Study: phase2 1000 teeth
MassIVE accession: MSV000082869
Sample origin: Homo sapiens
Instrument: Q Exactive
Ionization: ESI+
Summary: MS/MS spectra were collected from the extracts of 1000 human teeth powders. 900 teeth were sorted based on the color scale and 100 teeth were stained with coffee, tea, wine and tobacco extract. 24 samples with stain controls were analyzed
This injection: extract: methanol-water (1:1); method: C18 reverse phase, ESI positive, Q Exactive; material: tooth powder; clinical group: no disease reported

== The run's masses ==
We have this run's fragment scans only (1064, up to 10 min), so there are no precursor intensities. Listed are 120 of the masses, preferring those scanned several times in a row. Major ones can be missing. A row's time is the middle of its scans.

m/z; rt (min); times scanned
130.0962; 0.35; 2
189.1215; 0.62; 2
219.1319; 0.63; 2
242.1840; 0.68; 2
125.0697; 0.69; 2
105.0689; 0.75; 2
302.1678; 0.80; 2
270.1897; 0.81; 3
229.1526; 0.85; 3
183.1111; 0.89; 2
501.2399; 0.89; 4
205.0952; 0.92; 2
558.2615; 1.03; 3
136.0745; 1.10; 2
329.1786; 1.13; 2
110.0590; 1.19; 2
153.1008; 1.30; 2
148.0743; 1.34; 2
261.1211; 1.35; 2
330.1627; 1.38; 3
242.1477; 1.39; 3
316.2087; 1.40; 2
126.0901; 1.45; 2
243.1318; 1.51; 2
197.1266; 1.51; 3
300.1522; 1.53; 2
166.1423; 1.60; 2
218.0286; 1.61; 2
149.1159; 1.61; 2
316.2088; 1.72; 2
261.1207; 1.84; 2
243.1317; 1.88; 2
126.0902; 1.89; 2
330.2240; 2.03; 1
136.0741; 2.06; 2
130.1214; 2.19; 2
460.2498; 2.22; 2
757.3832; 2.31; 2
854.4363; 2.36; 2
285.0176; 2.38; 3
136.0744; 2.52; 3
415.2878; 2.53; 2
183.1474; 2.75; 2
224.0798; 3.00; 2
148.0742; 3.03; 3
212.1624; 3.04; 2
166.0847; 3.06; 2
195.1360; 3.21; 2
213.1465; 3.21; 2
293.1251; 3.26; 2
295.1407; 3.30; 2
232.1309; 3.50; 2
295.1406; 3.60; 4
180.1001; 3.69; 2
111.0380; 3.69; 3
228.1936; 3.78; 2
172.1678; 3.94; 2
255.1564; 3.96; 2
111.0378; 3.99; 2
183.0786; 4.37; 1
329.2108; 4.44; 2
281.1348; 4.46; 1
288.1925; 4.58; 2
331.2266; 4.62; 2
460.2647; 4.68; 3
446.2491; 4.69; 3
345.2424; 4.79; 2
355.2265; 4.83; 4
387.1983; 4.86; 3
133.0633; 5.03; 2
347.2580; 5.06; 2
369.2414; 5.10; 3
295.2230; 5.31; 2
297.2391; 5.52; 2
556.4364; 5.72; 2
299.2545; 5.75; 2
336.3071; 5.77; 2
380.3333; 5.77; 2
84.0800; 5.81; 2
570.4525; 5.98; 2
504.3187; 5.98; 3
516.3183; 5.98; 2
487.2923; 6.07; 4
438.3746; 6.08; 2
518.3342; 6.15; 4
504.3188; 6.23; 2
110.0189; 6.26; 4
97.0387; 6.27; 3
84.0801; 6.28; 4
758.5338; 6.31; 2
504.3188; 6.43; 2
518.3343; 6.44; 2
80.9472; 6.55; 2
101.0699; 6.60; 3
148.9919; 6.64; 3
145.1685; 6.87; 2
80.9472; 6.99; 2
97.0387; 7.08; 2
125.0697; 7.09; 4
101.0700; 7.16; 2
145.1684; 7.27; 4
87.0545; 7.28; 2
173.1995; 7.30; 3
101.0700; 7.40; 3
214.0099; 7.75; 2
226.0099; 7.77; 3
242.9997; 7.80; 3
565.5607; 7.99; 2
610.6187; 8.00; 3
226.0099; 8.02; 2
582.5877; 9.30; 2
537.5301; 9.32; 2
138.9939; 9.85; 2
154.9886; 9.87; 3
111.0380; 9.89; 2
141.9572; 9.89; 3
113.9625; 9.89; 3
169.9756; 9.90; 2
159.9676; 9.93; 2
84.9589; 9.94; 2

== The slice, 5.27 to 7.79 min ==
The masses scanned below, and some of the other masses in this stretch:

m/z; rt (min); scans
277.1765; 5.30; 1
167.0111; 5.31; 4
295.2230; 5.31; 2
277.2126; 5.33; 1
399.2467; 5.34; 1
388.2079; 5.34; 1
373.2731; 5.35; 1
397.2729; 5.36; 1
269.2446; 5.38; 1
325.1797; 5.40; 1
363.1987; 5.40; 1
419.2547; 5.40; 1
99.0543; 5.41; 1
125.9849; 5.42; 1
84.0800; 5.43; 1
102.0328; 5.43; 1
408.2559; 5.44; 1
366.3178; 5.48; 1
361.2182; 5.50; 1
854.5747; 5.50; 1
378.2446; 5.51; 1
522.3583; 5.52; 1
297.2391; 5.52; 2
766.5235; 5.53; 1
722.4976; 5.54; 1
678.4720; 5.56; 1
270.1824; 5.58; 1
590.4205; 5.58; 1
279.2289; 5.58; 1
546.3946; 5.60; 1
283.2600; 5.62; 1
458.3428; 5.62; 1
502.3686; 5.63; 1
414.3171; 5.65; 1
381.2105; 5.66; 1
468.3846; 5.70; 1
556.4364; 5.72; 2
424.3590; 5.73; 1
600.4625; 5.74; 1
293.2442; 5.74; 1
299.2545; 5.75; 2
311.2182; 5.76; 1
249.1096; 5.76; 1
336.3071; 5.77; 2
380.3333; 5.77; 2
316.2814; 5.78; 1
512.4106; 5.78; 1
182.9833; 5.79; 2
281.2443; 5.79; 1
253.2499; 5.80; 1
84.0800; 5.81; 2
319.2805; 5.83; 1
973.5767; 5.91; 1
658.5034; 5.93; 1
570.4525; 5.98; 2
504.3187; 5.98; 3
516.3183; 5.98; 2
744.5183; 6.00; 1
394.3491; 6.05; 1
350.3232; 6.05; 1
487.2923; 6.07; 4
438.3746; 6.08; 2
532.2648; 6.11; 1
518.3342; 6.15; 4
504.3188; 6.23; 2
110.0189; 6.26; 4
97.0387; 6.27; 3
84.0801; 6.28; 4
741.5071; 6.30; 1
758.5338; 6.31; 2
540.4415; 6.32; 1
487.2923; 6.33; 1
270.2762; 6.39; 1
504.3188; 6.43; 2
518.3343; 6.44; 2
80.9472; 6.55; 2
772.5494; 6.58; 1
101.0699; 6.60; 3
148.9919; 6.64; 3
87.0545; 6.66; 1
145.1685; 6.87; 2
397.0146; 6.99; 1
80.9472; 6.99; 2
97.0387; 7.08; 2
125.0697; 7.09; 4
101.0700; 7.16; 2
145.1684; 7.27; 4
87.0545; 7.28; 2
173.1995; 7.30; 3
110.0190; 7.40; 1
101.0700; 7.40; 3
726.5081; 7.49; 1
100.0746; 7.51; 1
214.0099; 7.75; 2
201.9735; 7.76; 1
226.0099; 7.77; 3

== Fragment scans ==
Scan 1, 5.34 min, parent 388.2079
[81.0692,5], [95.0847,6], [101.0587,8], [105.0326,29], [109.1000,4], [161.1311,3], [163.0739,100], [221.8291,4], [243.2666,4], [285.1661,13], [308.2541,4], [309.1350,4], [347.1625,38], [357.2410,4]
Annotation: Ion formula C22H30NO5+; adduct and structure open. Confidence 1.00.
Peaks: 285.1661 C15H25O5+ loss of C7H5N; 163.0739 C10H11O2+; 105.0326 C7H5O+; 101.0587 C5H9O2+; 95.0847 C7H11+; 81.0692 C6H9+

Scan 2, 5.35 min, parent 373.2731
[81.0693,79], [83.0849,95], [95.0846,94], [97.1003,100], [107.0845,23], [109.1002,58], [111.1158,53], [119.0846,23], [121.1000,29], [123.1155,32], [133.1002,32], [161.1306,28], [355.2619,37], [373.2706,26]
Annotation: Tentative formulas, best first: C21H41O3S+ 0.46. Mass differences fit H2O to 355.2619. Fragments with one fitting formula: 161.1306 C12H17+, 133.1002 C10H13+, 123.1155 C9H15+, 121.1000 C9H13+, 119.0846 C9H11+, 111.1158 C8H15+, 109.1002 C8H13+, 107.0845 C8H11+, 97.1003 C7H13+, 95.0846 C7H11+, 83.0849 C6H11+, 81.0693 C6H9+.

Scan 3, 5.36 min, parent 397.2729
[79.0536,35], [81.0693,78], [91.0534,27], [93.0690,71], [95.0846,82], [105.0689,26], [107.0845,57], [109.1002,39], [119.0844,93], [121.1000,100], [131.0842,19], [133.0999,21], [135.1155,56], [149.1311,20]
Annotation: Tentative formulas, best first: C23H41O3S+ 0.87. If C23H41O3S+: peaks explained: 149.1311 C11H17+, 135.1155 C10H15+, 133.0999 C10H13+, 131.0842 C10H11+, 121.1000 C9H13+, 119.0844 C9H11+, 109.1002 C8H13+, 107.0845 C8H11+, 105.0689 C8H9+, 95.0846 C7H11+, 93.0690 C7H9+, 91.0534 C7H7+, 81.0693 C6H9+, 79.0536 C6H7+.

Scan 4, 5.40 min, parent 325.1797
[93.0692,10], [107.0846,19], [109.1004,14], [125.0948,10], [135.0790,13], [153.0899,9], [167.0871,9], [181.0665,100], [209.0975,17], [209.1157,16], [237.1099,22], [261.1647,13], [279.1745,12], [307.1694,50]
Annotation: Likely formula C18H28O3S ([M+H]+, ion C18H29O3S+). Confidence 0.77.
Peaks: 307.1694 C18H27O2S+ loss of H2O; 279.1745 C17H27OS+ loss of CH2O2; 261.1647 C17H25S+ loss of CH2O2 + H2O; 209.1157 C12H17O3+ loss of C6H12S; 209.0975 C12H17OS+ loss of C6H12O2; 181.0665 C10H13OS+ loss of C8H16O2; 167.0871 C10H15S+ loss of C8H14O3; 153.0899 C9H13O2+ loss of C9H16OS; 135.0790 C9H11O+ loss of C9H18O2S; 125.0948 C8H13O+; 109.1004 C8H13+; 107.0846 C8H11+; 93.0692 C7H9+

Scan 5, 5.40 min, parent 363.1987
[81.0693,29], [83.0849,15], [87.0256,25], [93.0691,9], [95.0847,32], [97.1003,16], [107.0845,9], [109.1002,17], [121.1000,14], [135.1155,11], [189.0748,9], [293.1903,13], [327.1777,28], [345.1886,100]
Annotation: Tentative formulas, best first: C17H31O8+ 0.64; C18H27N4O4+ 0.22; C18H35O3S2+ 0.13. Top candidate: [M+H]+ of C17H30O8. If C17H31O8+: fragment formulas: 345.1886 C17H29O7+, 327.1777 C17H27O6+, 189.0748 C8H13O5+, 135.1155 C10H15+, 121.1000 C9H13+, 109.1002 C8H13+, 107.0845 C8H11+, 97.1003 C7H13+, 95.0847 C7H11+, 93.0691 C7H9+, 83.0849 C6H11+, 81.0693 C6H9+. Mass differences fit H2O to 345.1886, 2 H2O to 327.1777.

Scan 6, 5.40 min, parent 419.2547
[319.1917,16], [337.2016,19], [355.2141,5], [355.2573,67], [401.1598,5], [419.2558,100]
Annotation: Tentative composition C28H35O3+. This ion alone may not settle the call. Much of the strong signal is not assigned to this ion.

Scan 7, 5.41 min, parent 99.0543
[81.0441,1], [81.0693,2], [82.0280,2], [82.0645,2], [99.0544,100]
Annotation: Likely formula C4H6N2O ([M+H]+, ion C4H7N2O+).

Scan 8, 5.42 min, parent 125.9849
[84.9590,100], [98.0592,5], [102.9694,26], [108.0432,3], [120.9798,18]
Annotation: Likely calcium adduct ion: CaC3H4NO2+. Confidence 0.65.

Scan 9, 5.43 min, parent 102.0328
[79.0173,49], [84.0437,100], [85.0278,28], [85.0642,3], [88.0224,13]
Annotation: No confident match or formula.

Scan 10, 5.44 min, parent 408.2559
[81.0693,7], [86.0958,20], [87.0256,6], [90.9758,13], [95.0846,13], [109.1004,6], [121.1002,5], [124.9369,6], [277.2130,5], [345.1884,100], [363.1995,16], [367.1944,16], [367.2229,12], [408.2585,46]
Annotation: Tentative formulas, best first: C19H38NO8+ 0.31. Mass differences fit C2H7N to 363.1995. Fragments with one fitting formula: 121.1002 C9H13+, 109.1004 C8H13+, 95.0846 C7H11+, 86.0958 C5H12N+, 81.0693 C6H9+.

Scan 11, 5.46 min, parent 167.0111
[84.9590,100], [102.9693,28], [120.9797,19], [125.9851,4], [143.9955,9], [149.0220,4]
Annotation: Likely inorganic or metal-containing ion. Confidence 0.80.

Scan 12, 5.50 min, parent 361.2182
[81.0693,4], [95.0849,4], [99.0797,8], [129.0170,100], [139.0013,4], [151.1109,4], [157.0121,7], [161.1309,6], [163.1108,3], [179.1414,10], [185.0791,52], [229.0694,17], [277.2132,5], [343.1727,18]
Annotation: [M+H]+ of C18H32O7, probably Tributyl citrate, CCCCOC(=O)CC(O)(CC(=O)OCCCC)C(=O)OCCCC. Confidence 0.76.
Possible structures for C18H32O7 [M+H]+ (probability): Tributyl citrate, CCCCOC(=O)CC(O)(CC(=O)OCCCC)C(=O)OCCCC, p=76%; tris(2-methylpropyl) 2-hydroxypropane-1,2,3-tricarboxylate, CC(C)COC(=O)CC(O)(CC(=O)OCC(C)C)C(=O)OCC(C)C, p=5%; other, p=19%
Peaks: 185.0791 C9H13O4+ loss of C9H20O3; 179.1414 C12H19O+ loss of C6H14O6; 161.1309 C12H17+; 157.0121 C6H5O5+; 129.0170 C5H5O4+; 99.0797 C6H11O+; 81.0693 C6H9+

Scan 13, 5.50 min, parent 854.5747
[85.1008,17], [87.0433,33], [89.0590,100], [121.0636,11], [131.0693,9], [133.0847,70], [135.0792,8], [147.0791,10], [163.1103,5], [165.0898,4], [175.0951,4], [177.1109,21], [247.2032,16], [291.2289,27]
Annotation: [M+NH4]+ of C43H80O15; a weak lead is CCCCCCCCCc1ccc(OCCOCCOCCOCCOCCOCCOCCOCCOCCOCCOCCOCCOCCOCCO)cc1 or something close to it. Confidence 0.52.
Possible structures for C43H80O15 [M+NH4]+ (probability): CCCCCCCCCc1ccc(OCCOCCOCCOCCOCCOCCOCCOCCOCCOCCOCCOCCOCCOCCO)cc1, p=33%; CCC(C)CCC(CC)c1ccc(OCCOCCOCCOCCOCCOCCOCCOCCOCCOCCOCCOCCOCCOCCO)cc1, p=6%; CCCCCCC(C)(C)c1ccc(OCCOCCOCCOCCOCCOCCOCCOCCOCCOCCOCCOCCOCCOCCO)cc1, p=4%; other, p=57%
Peaks: 291.2289 C19H31O2+; 247.2032 C17H27O+; 177.1109 C8H17O4+; 163.1103 C11H15O+; 147.0791 C10H11O+; 135.0792 C9H11O+; 133.0847 C6H13O3+; 131.0693 C6H11O3+; 121.0636 C8H9O+; 89.0590 C4H9O2+; 87.0433 C4H7O2+; 85.1008 C6H13+

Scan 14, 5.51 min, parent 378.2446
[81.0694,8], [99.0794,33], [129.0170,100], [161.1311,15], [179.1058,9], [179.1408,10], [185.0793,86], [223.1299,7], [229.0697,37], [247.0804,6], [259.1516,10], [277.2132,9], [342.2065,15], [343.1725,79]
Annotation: Elutes with scan 12, and together they fit one molecule, C18H32O7, as [M+H]+ there and [M+NH4]+ here. Tentatively Tributyl citrate, CCCCOC(=O)CC(O)(CC(=O)OCCCC)C(=O)OCCCC (C18H32O7, [M+NH4]+). Confidence 0.58.
Possible structures for C18H32O7 [M+NH4]+ (probability): Tributyl citrate, CCCCOC(=O)CC(O)(CC(=O)OCCCC)C(=O)OCCCC, p=58%; tris(2-methylpropyl) 2-hydroxypropane-1,2,3-tricarboxylate, CC(C)COC(=O)CC(O)(CC(=O)OCC(C)C)C(=O)OCC(C)C, p=11%; other, p=31%
Peaks: 259.1516 C13H23O5+ loss of C5H13NO2; 185.0793 C9H13O4+; 179.1408 C12H19O+; 179.1058 C11H15O2+; 161.1311 C12H17+; 129.0170 C5H5O4+; 99.0794 C6H11O+; 81.0694 C6H9+

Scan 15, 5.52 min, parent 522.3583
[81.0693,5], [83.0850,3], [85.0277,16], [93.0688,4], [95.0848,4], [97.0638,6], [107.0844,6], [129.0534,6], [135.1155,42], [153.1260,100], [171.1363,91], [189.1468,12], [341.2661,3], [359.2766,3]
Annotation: Likely Rha-C10-C10, CCCCCCCC(CC(=O)O)OC(=O)CC(CCCCCCC)OC1OC(C)C(O)C(O)C1O or a close isomer (C26H48O9, [M+NH4]+). Confidence 0.76. Class: Fatty Acyls.
Peaks: 189.1468 C10H21O3+; 171.1363 C10H19O2+; 153.1260 C10H17O+; 135.1155 C10H15+; 129.0534 C6H9O3+; 107.0844 C8H11+; 97.0638 C6H9O+; 85.0277 C4H5O2+; 81.0693 C6H9+

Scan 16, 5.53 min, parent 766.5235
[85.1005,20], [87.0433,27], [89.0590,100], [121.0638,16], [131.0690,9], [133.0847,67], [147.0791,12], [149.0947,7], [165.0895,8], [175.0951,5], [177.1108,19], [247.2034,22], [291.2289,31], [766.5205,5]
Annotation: [M+NH4]+ of C39H72O13; a weak lead is CCCCCCCCCc1ccc(OCCOCCOCCOCCOCCOCCOCCOCCOCCOCCOCCOCCO)cc1 or something close to it. Confidence 0.52.
Possible structures for C39H72O13 [M+NH4]+ (probability): CCCCCCCCCc1ccc(OCCOCCOCCOCCOCCOCCOCCOCCOCCOCCOCCOCCO)cc1, p=33%; CCCCCCC(C)(C)c1ccc(OCCOCCOCCOCCOCCOCCOCCOCCOCCOCCOCCOCCO)cc1, p=4%; other, p=63%
Peaks: 766.5205 C39H76NO13+ precursor; 291.2289 C19H31O2+; 247.2034 C17H27O+; 177.1108 C8H17O4+; 175.0951 C8H15O4+; 165.0895 C10H13O2+; 149.0947 C10H13O+; 147.0791 C10H11O+; 133.0847 C6H13O3+; 131.0690 C6H11O3+; 121.0638 C8H9O+; 89.0590 C4H9O2+; 87.0433 C4H7O2+; 85.1005 C6H13+

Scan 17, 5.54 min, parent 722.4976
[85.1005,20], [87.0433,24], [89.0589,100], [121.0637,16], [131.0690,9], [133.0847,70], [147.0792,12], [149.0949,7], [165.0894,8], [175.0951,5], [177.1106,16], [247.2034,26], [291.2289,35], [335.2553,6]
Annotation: [M+NH4]+ of C37H68O12; a weak lead is CCCCCCCCCc1ccc(OCCOCCOCCOCCOCCOCCOCCOCCOCCOCCOCCO)cc1 or something close to it. Confidence 0.52.
Possible structures for C37H68O12 [M+NH4]+ (probability): CCCCCCCCCc1ccc(OCCOCCOCCOCCOCCOCCOCCOCCOCCOCCOCCO)cc1, p=37%; CCCCCCC(C)(C)c1ccc(OCCOCCOCCOCCOCCOCCOCCOCCOCCOCCOCCO)cc1, p=11%; CCC(C)CCC(CC)c1ccc(OCCOCCOCCOCCOCCOCCOCCOCCOCCOCCOCCO)cc1, p=6%; other, p=46%
Peaks: 335.2553 C21H35O3+; 291.2289 C19H31O2+; 247.2034 C17H27O+; 177.1106 C8H17O4+; 175.0951 C8H15O4+; 165.0894 C10H13O2+; 149.0949 C10H13O+; 147.0792 C10H11O+; 133.0847 C6H13O3+; 131.0690 C6H11O3+; 121.0637 C8H9O+; 89.0589 C4H9O2+; 87.0433 C4H7O2+; 85.1005 C6H13+

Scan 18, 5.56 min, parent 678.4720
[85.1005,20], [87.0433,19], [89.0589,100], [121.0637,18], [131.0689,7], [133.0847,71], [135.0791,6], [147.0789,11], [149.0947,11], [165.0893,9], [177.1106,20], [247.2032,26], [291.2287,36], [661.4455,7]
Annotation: [M+NH4]+ of C35H64O11; a weak lead is CCCCCCCCCc1ccc(OCCOCCOCCOCCOCCOCCOCCOCCOCCOCCO)cc1 or something close to it. Confidence 0.52.
Possible structures for C35H64O11 [M+NH4]+ (probability): CCCCCCCCCc1ccc(OCCOCCOCCOCCOCCOCCOCCOCCOCCOCCO)cc1, p=18%; CCCCCCC(C)(C)c1ccc(OCCOCCOCCOCCOCCOCCOCCOCCOCCOCCO)cc1, p=14%; CC(C)CC(C)CC(C)c1ccc(OCCOCCOCCOCCOCCOCCOCCOCCOCCOCCO)cc1, p=6%; other, p=62%
Peaks: 661.4455 C35H65O11+ loss of NH3; 291.2287 C19H31O2+; 247.2032 C17H27O+; 177.1106 C8H17O4+; 165.0893 C10H13O2+; 149.0947 C10H13O+; 147.0789 C10H11O+; 135.0791 C9H11O+; 133.0847 C6H13O3+; 131.0689 C6H11O3+; 121.0637 C8H9O+; 89.0589 C4H9O2+; 87.0433 C4H7O2+; 85.1005 C6H13+

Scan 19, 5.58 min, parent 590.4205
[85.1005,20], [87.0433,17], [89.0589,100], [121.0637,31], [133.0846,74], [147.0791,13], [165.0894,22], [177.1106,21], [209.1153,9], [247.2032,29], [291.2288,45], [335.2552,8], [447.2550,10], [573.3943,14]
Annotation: [M+NH4]+ of C31H56O9; a weak lead is CCCCCCCCCc1ccc(OCCOCCOCCOCCOCCOCCOCCOCCO)cc1 or something close to it. Confidence 0.52.
Possible structures for C31H56O9 [M+NH4]+ (probability): CCCCCCCCCc1ccc(OCCOCCOCCOCCOCCOCCOCCOCCO)cc1, p=30%; CCCCCCC(C)(C)c1ccc(OCCOCCOCCOCCOCCOCCOCCOCCO)cc1, p=20%; other, p=50%
Peaks: 573.3943 C31H57O9+ loss of NH3; 447.2550 C22H39O9+ loss of C9H21N; 291.2288 C19H31O2+; 247.2032 C17H27O+; 209.1153 C12H17O3+; 165.0894 C10H13O2+; 147.0791 C10H11O+; 121.0637 C8H9O+; 87.0433 C4H7O2+; 85.1005 C6H13+

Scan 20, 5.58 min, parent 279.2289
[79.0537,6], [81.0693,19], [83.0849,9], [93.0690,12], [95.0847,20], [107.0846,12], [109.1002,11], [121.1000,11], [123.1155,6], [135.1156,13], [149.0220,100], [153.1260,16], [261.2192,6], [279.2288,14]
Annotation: Ion formula C18H31O2+; adduct and structure open. Confidence 1.00.
Peaks: 279.2288 C18H31O2+ precursor; 261.2192 C18H29O+ loss of H2O; 153.1260 C10H17O+ loss of C8H14O; 135.1156 C10H15+ loss of C8H16O2; 123.1155 C9H15+ loss of C9H16O2; 121.1000 C9H13+ loss of C9H18O2; 109.1002 C8H13+ loss of C10H18O2; 107.0846 C8H11+ loss of C10H20O2; 95.0847 C7H11+ loss of C11H20O2; 93.0690 C7H9+ loss of C11H22O2; 83.0849 C6H11+ loss of C12H20O2; 81.0693 C6H9+ loss of C12H22O2; 79.0537 C6H7+

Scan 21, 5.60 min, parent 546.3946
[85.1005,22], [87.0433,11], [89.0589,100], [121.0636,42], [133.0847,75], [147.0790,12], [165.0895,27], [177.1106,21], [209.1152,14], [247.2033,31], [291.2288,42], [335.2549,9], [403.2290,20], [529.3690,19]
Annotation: [M+NH4]+ of C29H52O8; a weak lead is CCCCCCCCCc1ccc(OCCOCCOCCOCCOCCOCCOCCO)cc1 or something close to it. Confidence 0.52.
Possible structures for C29H52O8 [M+NH4]+ (probability): CCCCCCCCCc1ccc(OCCOCCOCCOCCOCCOCCOCCO)cc1, p=22%; CCCCCCC(C)(C)c1ccc(OCCOCCOCCOCCOCCOCCOCCO)cc1, p=18%; other, p=60%
Peaks: 529.3690 C29H53O8+ loss of NH3; 403.2290 C20H35O8+ loss of C9H21N; 291.2288 C19H31O2+; 247.2033 C17H27O+; 209.1152 C12H17O3+; 165.0895 C10H13O2+; 147.0790 C10H11O+; 121.0636 C8H9O+; 87.0433 C4H7O2+; 85.1005 C6H13+

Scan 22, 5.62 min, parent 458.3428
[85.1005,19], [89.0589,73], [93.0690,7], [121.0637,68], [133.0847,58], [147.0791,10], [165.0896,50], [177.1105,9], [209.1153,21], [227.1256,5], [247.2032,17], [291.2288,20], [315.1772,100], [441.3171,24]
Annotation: Likely formula C25H44O6 ([M+NH4]+, ion C25H48NO6+). Confidence 1.00.
Possible structures for C25H44O6 [M+NH4]+ (probability): CCCCCCC(C)(C)c1ccc(OCCOCCOCCOCCOCCO)cc1, p=28%; CCCCCCCCCc1ccc(OCCOCCOCCOCCOCCO)cc1, p=14%; other, p=58%
Peaks: 441.3171 C25H45O6+ loss of NH3; 315.1772 C16H27O6+ loss of C9H21N; 247.2032 C17H27O+; 227.1256 C12H19O4+; 209.1153 C12H17O3+; 165.0896 C10H13O2+; 147.0791 C10H11O+; 121.0637 C8H9O+; 93.0690 C7H9+; 85.1005 C6H13+

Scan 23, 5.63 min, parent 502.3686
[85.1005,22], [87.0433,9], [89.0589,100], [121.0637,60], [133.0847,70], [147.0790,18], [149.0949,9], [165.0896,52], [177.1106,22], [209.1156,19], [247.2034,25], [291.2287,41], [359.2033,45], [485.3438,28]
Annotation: Likely formula C27H48O7 ([M+NH4]+, ion C27H52NO7+). Confidence 1.00.
Possible structures for C27H48O7 [M+NH4]+ (probability): CCCCCCC(C)(C)c1ccc(OCCOCCOCCOCCOCCOCCO)cc1, p=21%; CCCCCCCCCc1ccc(OCCOCCOCCOCCOCCOCCO)cc1, p=14%; other, p=65%
Peaks: 485.3438 C27H49O7+ loss of NH3; 359.2033 C18H31O7+ loss of C9H21N; 247.2034 C17H27O+; 209.1156 C12H17O3+; 165.0896 C10H13O2+; 149.0949 C10H13O+; 147.0790 C10H11O+; 121.0637 C8H9O+; 87.0433 C4H7O2+; 85.1005 C6H13+

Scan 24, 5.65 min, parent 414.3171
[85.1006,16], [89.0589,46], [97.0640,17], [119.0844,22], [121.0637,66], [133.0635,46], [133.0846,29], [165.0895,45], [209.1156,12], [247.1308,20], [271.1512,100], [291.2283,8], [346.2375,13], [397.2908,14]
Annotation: Likely formula C23H40O5 ([M+NH4]+, ion C23H44NO5+). Confidence 0.97.
Peaks: 397.2908 C23H41O5+ loss of NH3; 271.1512 C14H23O5+ loss of C9H21N; 209.1156 C12H17O3+; 165.0895 C10H13O2+; 133.0635 C9H9O+; 121.0637 C8H9O+; 119.0844 C9H11+; 97.0640 C6H9O+; 85.1006 C6H13+

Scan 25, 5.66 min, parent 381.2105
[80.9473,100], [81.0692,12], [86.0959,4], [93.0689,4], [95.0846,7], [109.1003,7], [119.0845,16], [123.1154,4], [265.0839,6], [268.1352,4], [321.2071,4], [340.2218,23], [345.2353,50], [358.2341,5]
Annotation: Mass differences fit HCl to 345.2353. Fragments with one fitting formula: 119.0845 C9H11+, 109.1003 C8H13+, 95.0846 C7H11+, 81.0692 C6H9+.

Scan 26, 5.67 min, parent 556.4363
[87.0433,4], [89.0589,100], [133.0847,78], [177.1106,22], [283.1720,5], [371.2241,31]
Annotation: Likely Octaethylene glycol monododecyl ether, CCCCCCCCCCCCOCCOCCOCCOCCOCCOCCOCCOCCO or a close isomer (C28H58O9, [M+NH4]+). Confidence 0.75. Class: Organooxygen compounds.
Peaks: 371.2241 C16H35O9+ loss of C12H27N; 283.1720 C12H27O7+; 177.1106 C8H17O4+; 133.0847 C6H13O3+; 89.0589 C4H9O2+

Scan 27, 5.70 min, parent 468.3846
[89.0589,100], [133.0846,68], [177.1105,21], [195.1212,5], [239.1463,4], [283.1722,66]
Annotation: Likely formula C24H50O7 ([M+NH4]+, ion C24H54NO7+). Confidence 0.84.
Possible structures for C24H50O7 [M+NH4]+ (probability): Hexaethylene glycol monododecyl ether, CCCCCCCCCCCCOCCOCCOCCOCCOCCOCCO, p=38%; CCCCCCCCCCC(C)OCCOCCOCCOCCOCCOCCO (in silico), p=5%; other, p=57%
Peaks: 283.1722 C12H27O7+ loss of C12H27N; 195.1212 C8H19O5+

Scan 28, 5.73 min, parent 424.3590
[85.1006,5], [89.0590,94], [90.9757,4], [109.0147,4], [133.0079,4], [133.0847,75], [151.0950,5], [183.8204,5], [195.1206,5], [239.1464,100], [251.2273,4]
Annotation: Likely Laureth-5, CCCCCCCCCCCCOCCOCCOCCOCCOCCO or a close isomer (C22H46O6, [M+NH4]+). Confidence 0.77. Class: Organooxygen compounds.
Possible structures for C22H46O6 [M+NH4]+ (probability): Laureth-5, CCCCCCCCCCCCOCCOCCOCCOCCOCCO, p=48%; CCCCCCCCCCC(C)OCCOCCOCCOCCOCCO, p=17%; CCCCCCCCCC(CC)OCCOCCOCCOCCOCCO, p=9%; CCCCCCCC(CCCC)OCCOCCOCCOCCOCCO, p=4%; other, p=22%
Peaks: 239.1464 C10H23O6+ loss of C12H27N; 195.1206 C8H19O5+; 151.0950 C6H15O4+; 85.1006 C6H13+

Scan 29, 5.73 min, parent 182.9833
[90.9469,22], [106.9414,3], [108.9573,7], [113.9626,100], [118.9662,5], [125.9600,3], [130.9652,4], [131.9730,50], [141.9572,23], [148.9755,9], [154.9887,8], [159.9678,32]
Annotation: Likely inorganic or metal-containing ion. Confidence 0.80.

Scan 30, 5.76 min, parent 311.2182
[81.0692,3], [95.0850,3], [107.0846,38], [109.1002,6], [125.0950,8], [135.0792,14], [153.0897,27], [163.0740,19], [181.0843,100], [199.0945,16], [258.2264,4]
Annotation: Likely formula C18H30O4 ([M+H]+, ion C18H31O4+). Confidence 0.86.
Possible structures for C18H30O4 [M+H]+ (probability): CC(C)COC(=O)C1=C(C(=O)OCC(C)C)C(C)CCC1C, p=9%; CC(C(=O)OCC(C)C)=C(C(=O)OCC(C)C)C1CCCC1, p=7%; dibutyl 3,6-dimethylcyclohexene-1,2-dicarboxylate, CCCCOC(=O)C1=C(C(=O)OCCCC)C(C)CCC1C, p=6%; CC1=CCC(C(=O)OCC(C)C)C(C(=O)OCC(C)C)C1C, p=5%; CC1=CC(C)C(C(=O)OCC(C)C)C(C(=O)OCC(C)C)C1, p=4%; other, p=69%
Peaks: 199.0945 C10H15O4+ loss of C8H16; 181.0843 C10H13O3+ loss of C8H18O; 163.0740 C10H11O2+; 153.0897 C9H13O2+ loss of C9H18O2; 135.0792 C9H11O+ loss of C9H20O3; 125.0950 C8H13O+ loss of C10H18O3; 109.1002 C8H13+; 107.0846 C8H11+

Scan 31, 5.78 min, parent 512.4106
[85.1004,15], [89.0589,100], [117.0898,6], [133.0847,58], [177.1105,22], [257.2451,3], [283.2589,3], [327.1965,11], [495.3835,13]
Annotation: Likely Dodecylheptaglycol, CCCCCCCCCCCCOCCOCCOCCOCCOCCOCCOCCO or a close isomer (C26H54O8, [M+NH4]+). Confidence 0.70.
Peaks: 495.3835 C26H55O8+ loss of NH3; 177.1105 C8H17O4+; 133.0847 C6H13O3+; 117.0898 C6H13O2+; 89.0589 C4H9O2+; 85.1004 C6H13+

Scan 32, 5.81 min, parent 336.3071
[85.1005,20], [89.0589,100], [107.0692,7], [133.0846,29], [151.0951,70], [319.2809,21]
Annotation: Likely Triethylene Glycol Monododecyl Ether, CCCCCCCCCCCCOCCOCCOCCO or a close isomer (C18H38O4, [M+NH4]+). Confidence 0.72.
Peaks: 319.2809 C18H39O4+ loss of NH3; 151.0951 C6H15O4+ loss of C12H27N; 107.0692 C4H11O3+; 85.1005 C6H13+

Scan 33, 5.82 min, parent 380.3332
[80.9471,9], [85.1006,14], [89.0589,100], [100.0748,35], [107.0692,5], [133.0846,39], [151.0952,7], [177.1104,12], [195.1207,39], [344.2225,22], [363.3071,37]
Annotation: Ion formula C20H46NO5+; adduct and structure open. Confidence 1.00. Class: Organooxygen compounds.
Peaks: 363.3071 C20H43O5+ loss of NH3; 195.1207 C8H19O5+ loss of C12H27N; 151.0952 C6H15O4+; 107.0692 C4H11O3+; 85.1006 C6H13+

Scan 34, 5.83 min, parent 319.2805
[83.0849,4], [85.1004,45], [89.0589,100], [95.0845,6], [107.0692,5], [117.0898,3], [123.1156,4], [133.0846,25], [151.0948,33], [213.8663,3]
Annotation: Appears at about the same time as scan 32, and the two masses fit one molecule, C18H38O4, as [M+NH4]+ there and [M+H]+ here. Likely Triethylene Glycol Monododecyl Ether, CCCCCCCCCCCCOCCOCCOCCO or a close isomer (C18H38O4, [M+H]+). Confidence 0.80. Class: Organooxygen compounds.
Peaks: 151.0948 C6H15O4+ loss of C12H24; 107.0692 C4H11O3+; 95.0845 C7H11+; 85.1004 C6H13+

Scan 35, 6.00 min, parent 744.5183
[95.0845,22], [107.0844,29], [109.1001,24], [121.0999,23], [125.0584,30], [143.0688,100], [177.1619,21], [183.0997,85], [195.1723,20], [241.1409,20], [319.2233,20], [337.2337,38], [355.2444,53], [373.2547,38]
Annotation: Likely formula C40H70O11 ([M+NH4]+, ion C40H74NO11+). Confidence 0.97.
Peaks: 373.2547 C20H37O6+; 355.2444 C20H35O5+; 337.2337 C20H33O4+; 319.2233 C20H31O3+; 241.1409 C13H21O4+; 195.1723 C13H23O+; 183.0997 C10H15O3+; 177.1619 C13H21+; 143.0688 C7H11O3+; 125.0584 C7H9O2+; 121.0999 C9H13+; 109.1001 C8H13+; 107.0844 C8H11+; 95.0845 C7H11+

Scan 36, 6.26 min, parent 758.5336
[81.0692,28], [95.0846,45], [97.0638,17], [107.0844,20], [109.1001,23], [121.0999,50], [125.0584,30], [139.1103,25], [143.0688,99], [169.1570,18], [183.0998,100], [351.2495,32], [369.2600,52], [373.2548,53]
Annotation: Likely formula C41H72O11 ([M+NH4]+, ion C41H76NO11+). Confidence 0.98.
Peaks: 373.2548 C20H37O6+; 369.2600 C21H37O5+; 351.2495 C21H35O4+; 183.0998 C10H15O3+; 169.1570 C11H21O+; 143.0688 C7H11O3+; 139.1103 C9H15O+; 125.0584 C7H9O2+; 121.0999 C9H13+; 109.1001 C8H13+; 107.0844 C8H11+; 97.0638 C6H9O+; 95.0846 C7H11+; 81.0692 C6H9+

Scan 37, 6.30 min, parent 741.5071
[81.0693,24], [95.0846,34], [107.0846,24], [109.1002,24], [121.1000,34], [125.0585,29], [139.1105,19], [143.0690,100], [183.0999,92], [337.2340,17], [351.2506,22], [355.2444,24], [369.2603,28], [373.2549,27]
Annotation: Comes out with scan 36, and the two masses fit one molecule, C41H72O11, as [M+NH4]+ there and [M+H]+ here. That would make the ion C41H73O11+.
Peaks: 373.2549 C20H37O6+; 369.2603 C21H37O5+; 355.2444 C20H35O5+; 351.2506 C21H35O4+; 337.2340 C20H33O4+; 183.0999 C10H15O3+; 143.0690 C7H11O3+; 139.1105 C9H15O+; 125.0585 C7H9O2+; 121.1000 C9H13+; 109.1002 C8H13+; 107.0846 C8H11+; 95.0846 C7H11+; 81.0693 C6H9+

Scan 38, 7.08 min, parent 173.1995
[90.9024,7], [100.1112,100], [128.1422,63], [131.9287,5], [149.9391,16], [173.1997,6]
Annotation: Likely formula C10H24N2 ([M+H]+, ion C10H25N2+). Confidence 0.99.
Peaks: 173.1997 C10H25N2+ precursor; 128.1422 C8H18N+ loss of C2H7N; 100.1112 C6H14N+ loss of C4H11N

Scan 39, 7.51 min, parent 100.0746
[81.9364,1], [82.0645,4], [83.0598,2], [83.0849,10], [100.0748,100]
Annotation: Likely formula C5H9NO ([M+H]+, ion C5H10NO+).

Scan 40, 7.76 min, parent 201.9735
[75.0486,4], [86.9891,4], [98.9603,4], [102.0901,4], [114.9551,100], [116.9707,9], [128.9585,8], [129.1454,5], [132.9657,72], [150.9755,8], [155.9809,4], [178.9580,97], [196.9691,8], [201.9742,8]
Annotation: Likely inorganic or metal-containing ion. Confidence 0.80.

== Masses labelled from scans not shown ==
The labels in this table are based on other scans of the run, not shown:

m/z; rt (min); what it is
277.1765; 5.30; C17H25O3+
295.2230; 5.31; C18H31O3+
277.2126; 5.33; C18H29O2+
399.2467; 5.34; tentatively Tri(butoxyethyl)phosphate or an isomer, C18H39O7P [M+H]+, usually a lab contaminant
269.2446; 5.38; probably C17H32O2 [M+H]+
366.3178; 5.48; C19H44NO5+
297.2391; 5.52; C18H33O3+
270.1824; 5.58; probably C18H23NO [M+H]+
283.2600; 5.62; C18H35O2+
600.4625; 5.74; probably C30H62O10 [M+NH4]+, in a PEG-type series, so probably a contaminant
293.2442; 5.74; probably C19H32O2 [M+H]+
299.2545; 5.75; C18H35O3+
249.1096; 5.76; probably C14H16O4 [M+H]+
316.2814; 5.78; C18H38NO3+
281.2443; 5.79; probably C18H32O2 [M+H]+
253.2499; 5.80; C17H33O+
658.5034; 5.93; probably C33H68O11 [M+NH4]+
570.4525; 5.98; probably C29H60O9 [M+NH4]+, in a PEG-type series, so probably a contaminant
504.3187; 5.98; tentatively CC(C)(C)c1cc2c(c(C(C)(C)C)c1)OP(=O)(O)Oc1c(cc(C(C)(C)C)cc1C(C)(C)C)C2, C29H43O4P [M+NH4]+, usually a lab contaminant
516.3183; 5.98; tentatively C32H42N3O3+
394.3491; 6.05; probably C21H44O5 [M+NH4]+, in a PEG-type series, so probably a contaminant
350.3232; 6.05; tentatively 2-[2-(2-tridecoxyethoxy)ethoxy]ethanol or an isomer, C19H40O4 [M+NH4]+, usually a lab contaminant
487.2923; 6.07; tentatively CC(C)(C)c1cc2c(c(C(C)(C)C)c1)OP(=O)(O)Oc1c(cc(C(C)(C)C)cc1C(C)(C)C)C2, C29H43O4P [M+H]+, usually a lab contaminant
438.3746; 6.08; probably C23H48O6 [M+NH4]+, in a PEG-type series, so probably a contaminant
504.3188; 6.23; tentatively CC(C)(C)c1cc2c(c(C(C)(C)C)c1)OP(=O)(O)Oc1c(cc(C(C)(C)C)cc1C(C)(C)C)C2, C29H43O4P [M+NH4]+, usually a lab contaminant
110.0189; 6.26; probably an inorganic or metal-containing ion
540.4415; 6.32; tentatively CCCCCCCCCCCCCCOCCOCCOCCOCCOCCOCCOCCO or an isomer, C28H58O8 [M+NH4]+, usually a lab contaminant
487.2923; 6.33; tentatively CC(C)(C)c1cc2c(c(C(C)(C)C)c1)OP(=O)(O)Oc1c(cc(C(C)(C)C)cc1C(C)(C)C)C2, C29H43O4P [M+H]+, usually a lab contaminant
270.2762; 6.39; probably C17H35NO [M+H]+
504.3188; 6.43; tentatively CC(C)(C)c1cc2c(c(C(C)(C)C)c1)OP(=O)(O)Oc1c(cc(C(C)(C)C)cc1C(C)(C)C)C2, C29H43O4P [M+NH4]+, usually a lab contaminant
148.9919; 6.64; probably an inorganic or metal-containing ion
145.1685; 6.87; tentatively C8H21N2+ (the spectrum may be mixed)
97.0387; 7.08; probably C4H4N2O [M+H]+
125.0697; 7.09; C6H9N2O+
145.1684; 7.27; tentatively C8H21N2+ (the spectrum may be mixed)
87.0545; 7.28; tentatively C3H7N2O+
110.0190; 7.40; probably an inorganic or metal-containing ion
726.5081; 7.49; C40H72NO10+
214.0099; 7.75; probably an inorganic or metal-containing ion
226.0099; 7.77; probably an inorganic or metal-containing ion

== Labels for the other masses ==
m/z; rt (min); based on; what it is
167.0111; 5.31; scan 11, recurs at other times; probably an inorganic or metal-containing ion (perhaps background, or a peak's tail)
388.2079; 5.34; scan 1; C22H30NO5+
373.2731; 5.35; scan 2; unknown
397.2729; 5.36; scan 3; unknown
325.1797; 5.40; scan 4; probably C18H28O3S [M+H]+
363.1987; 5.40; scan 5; unknown
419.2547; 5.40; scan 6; tentatively C28H35O3+ (the spectrum may be mixed)
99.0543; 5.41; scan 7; probably C4H6N2O [M+H]+
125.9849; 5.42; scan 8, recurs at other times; probably a calcium adduct ion (perhaps background, or a peak's tail)
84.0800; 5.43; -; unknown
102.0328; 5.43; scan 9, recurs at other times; unknown (perhaps background, or a peak's tail)
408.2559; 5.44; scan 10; unknown
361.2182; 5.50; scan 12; likely Tributyl citrate, C18H32O7 [M+H]+, usually a lab contaminant
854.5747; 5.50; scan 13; tentatively CCCCCCCCCc1ccc(OCCOCCOCCOCCOCCOCCOCCOCCOCCOCCOCCOCCOCCOCCO)cc1 or an isomer, C43H80O15 [M+NH4]+, usually a lab contaminant
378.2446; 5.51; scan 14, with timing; probably [M+NH4]+ of the molecule that gives 361.2182 (likely Tributyl citrate), usually a lab contaminant
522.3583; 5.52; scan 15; likely Rha-C10-C10 or an isomer, C26H48O9 [M+NH4]+
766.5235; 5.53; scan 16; tentatively CCCCCCCCCc1ccc(OCCOCCOCCOCCOCCOCCOCCOCCOCCOCCOCCOCCO)cc1 or an isomer, C39H72O13 [M+NH4]+, usually a lab contaminant
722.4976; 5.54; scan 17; tentatively CCCCCCCCCc1ccc(OCCOCCOCCOCCOCCOCCOCCOCCOCCOCCOCCO)cc1 or an isomer, C37H68O12 [M+NH4]+, usually a lab contaminant
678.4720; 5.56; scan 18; tentatively CCCCCCCCCc1ccc(OCCOCCOCCOCCOCCOCCOCCOCCOCCOCCO)cc1 or an isomer, C35H64O11 [M+NH4]+, usually a lab contaminant
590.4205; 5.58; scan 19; tentatively CCCCCCCCCc1ccc(OCCOCCOCCOCCOCCOCCOCCOCCO)cc1 or an isomer, C31H56O9 [M+NH4]+, usually a lab contaminant
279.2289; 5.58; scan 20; C18H31O2+
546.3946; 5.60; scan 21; tentatively CCCCCCCCCc1ccc(OCCOCCOCCOCCOCCOCCOCCO)cc1 or an isomer, C29H52O8 [M+NH4]+, usually a lab contaminant
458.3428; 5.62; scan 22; probably C25H44O6 [M+NH4]+, in a PEG-type series, so probably a contaminant
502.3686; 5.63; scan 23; probably C27H48O7 [M+NH4]+, in a PEG-type series, so probably a contaminant
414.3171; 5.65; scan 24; probably C23H40O5 [M+NH4]+, in a PEG-type series, so probably a contaminant
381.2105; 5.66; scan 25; unknown
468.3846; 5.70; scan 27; probably C24H50O7 [M+NH4]+, in a PEG-type series, so probably a contaminant
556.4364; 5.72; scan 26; likely Octaethylene glycol monododecyl ether or an isomer, C28H58O9 [M+NH4]+, usually a lab contaminant
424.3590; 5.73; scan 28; likely Laureth-5 or an isomer, C22H46O6 [M+NH4]+, usually a lab contaminant
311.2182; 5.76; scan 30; probably C18H30O4 [M+H]+
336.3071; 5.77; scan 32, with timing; probably [M+NH4]+ of the molecule that gives 319.2805 (likely Triethylene Glycol Monododecyl Ether or an isomer), usually a lab contaminant
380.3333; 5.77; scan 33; C20H46NO5+, in a PEG-type series, so probably a contaminant
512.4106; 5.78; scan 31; likely Dodecylheptaglycol or an isomer, C26H54O8 [M+NH4]+, usually a lab contaminant
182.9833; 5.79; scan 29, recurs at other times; probably an inorganic or metal-containing ion (perhaps background, or a peak's tail)
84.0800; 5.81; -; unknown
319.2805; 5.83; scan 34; likely Triethylene Glycol Monododecyl Ether or an isomer, C18H38O4 [M+H]+, usually a lab contaminant
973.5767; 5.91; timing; probably [2M+H]+ of the molecule that gives 504.3187 (C29H43O4P), usually a lab contaminant
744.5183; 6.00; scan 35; probably C40H70O11 [M+NH4]+
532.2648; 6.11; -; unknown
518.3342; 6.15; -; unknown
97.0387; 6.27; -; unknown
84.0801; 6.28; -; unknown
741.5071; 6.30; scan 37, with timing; probably [M+H]+ of the molecule that gives 758.5338 (C41H72O11)
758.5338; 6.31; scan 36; probably C41H72O11 [M+NH4]+
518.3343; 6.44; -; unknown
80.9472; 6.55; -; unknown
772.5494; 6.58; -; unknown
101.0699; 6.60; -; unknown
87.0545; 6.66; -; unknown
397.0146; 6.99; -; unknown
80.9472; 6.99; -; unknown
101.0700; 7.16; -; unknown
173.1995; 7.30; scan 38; probably C10H24N2 [M+H]+
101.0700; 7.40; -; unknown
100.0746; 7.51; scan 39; probably C5H9NO [M+H]+
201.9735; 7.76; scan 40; probably an inorganic or metal-containing ion

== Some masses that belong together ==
- At 5.50 min, 2 masses probably come from one molecule, likely Tributyl citrate (C18H32O7), usually a lab contaminant: 361.2182 [M+H]+ and 378.2446 [M+NH4]+.
- At 5.83 min, 2 masses probably come from one molecule, likely Triethylene Glycol Monododecyl Ether or an isomer (C18H38O4), usually a lab contaminant: 319.2805 [M+H]+ and 336.3071 [M+NH4]+.
- At 5.98 min, 2 masses probably come from one molecule, tentatively CC(C)(C)c1cc2c(c(C(C)(C)C)c1)OP(=O)(O)Oc1c(cc(C(C)(C)C)cc1C(C)(C)C)C2 (C29H43O4P), usually a lab contaminant: 504.3187 [M+NH4]+ and 973.5767 [2M+H]+.
- At 6.31 min, 2 masses probably come from one molecule, C41H72O11: 758.5338 [M+NH4]+ and 741.5071 [M+H]+.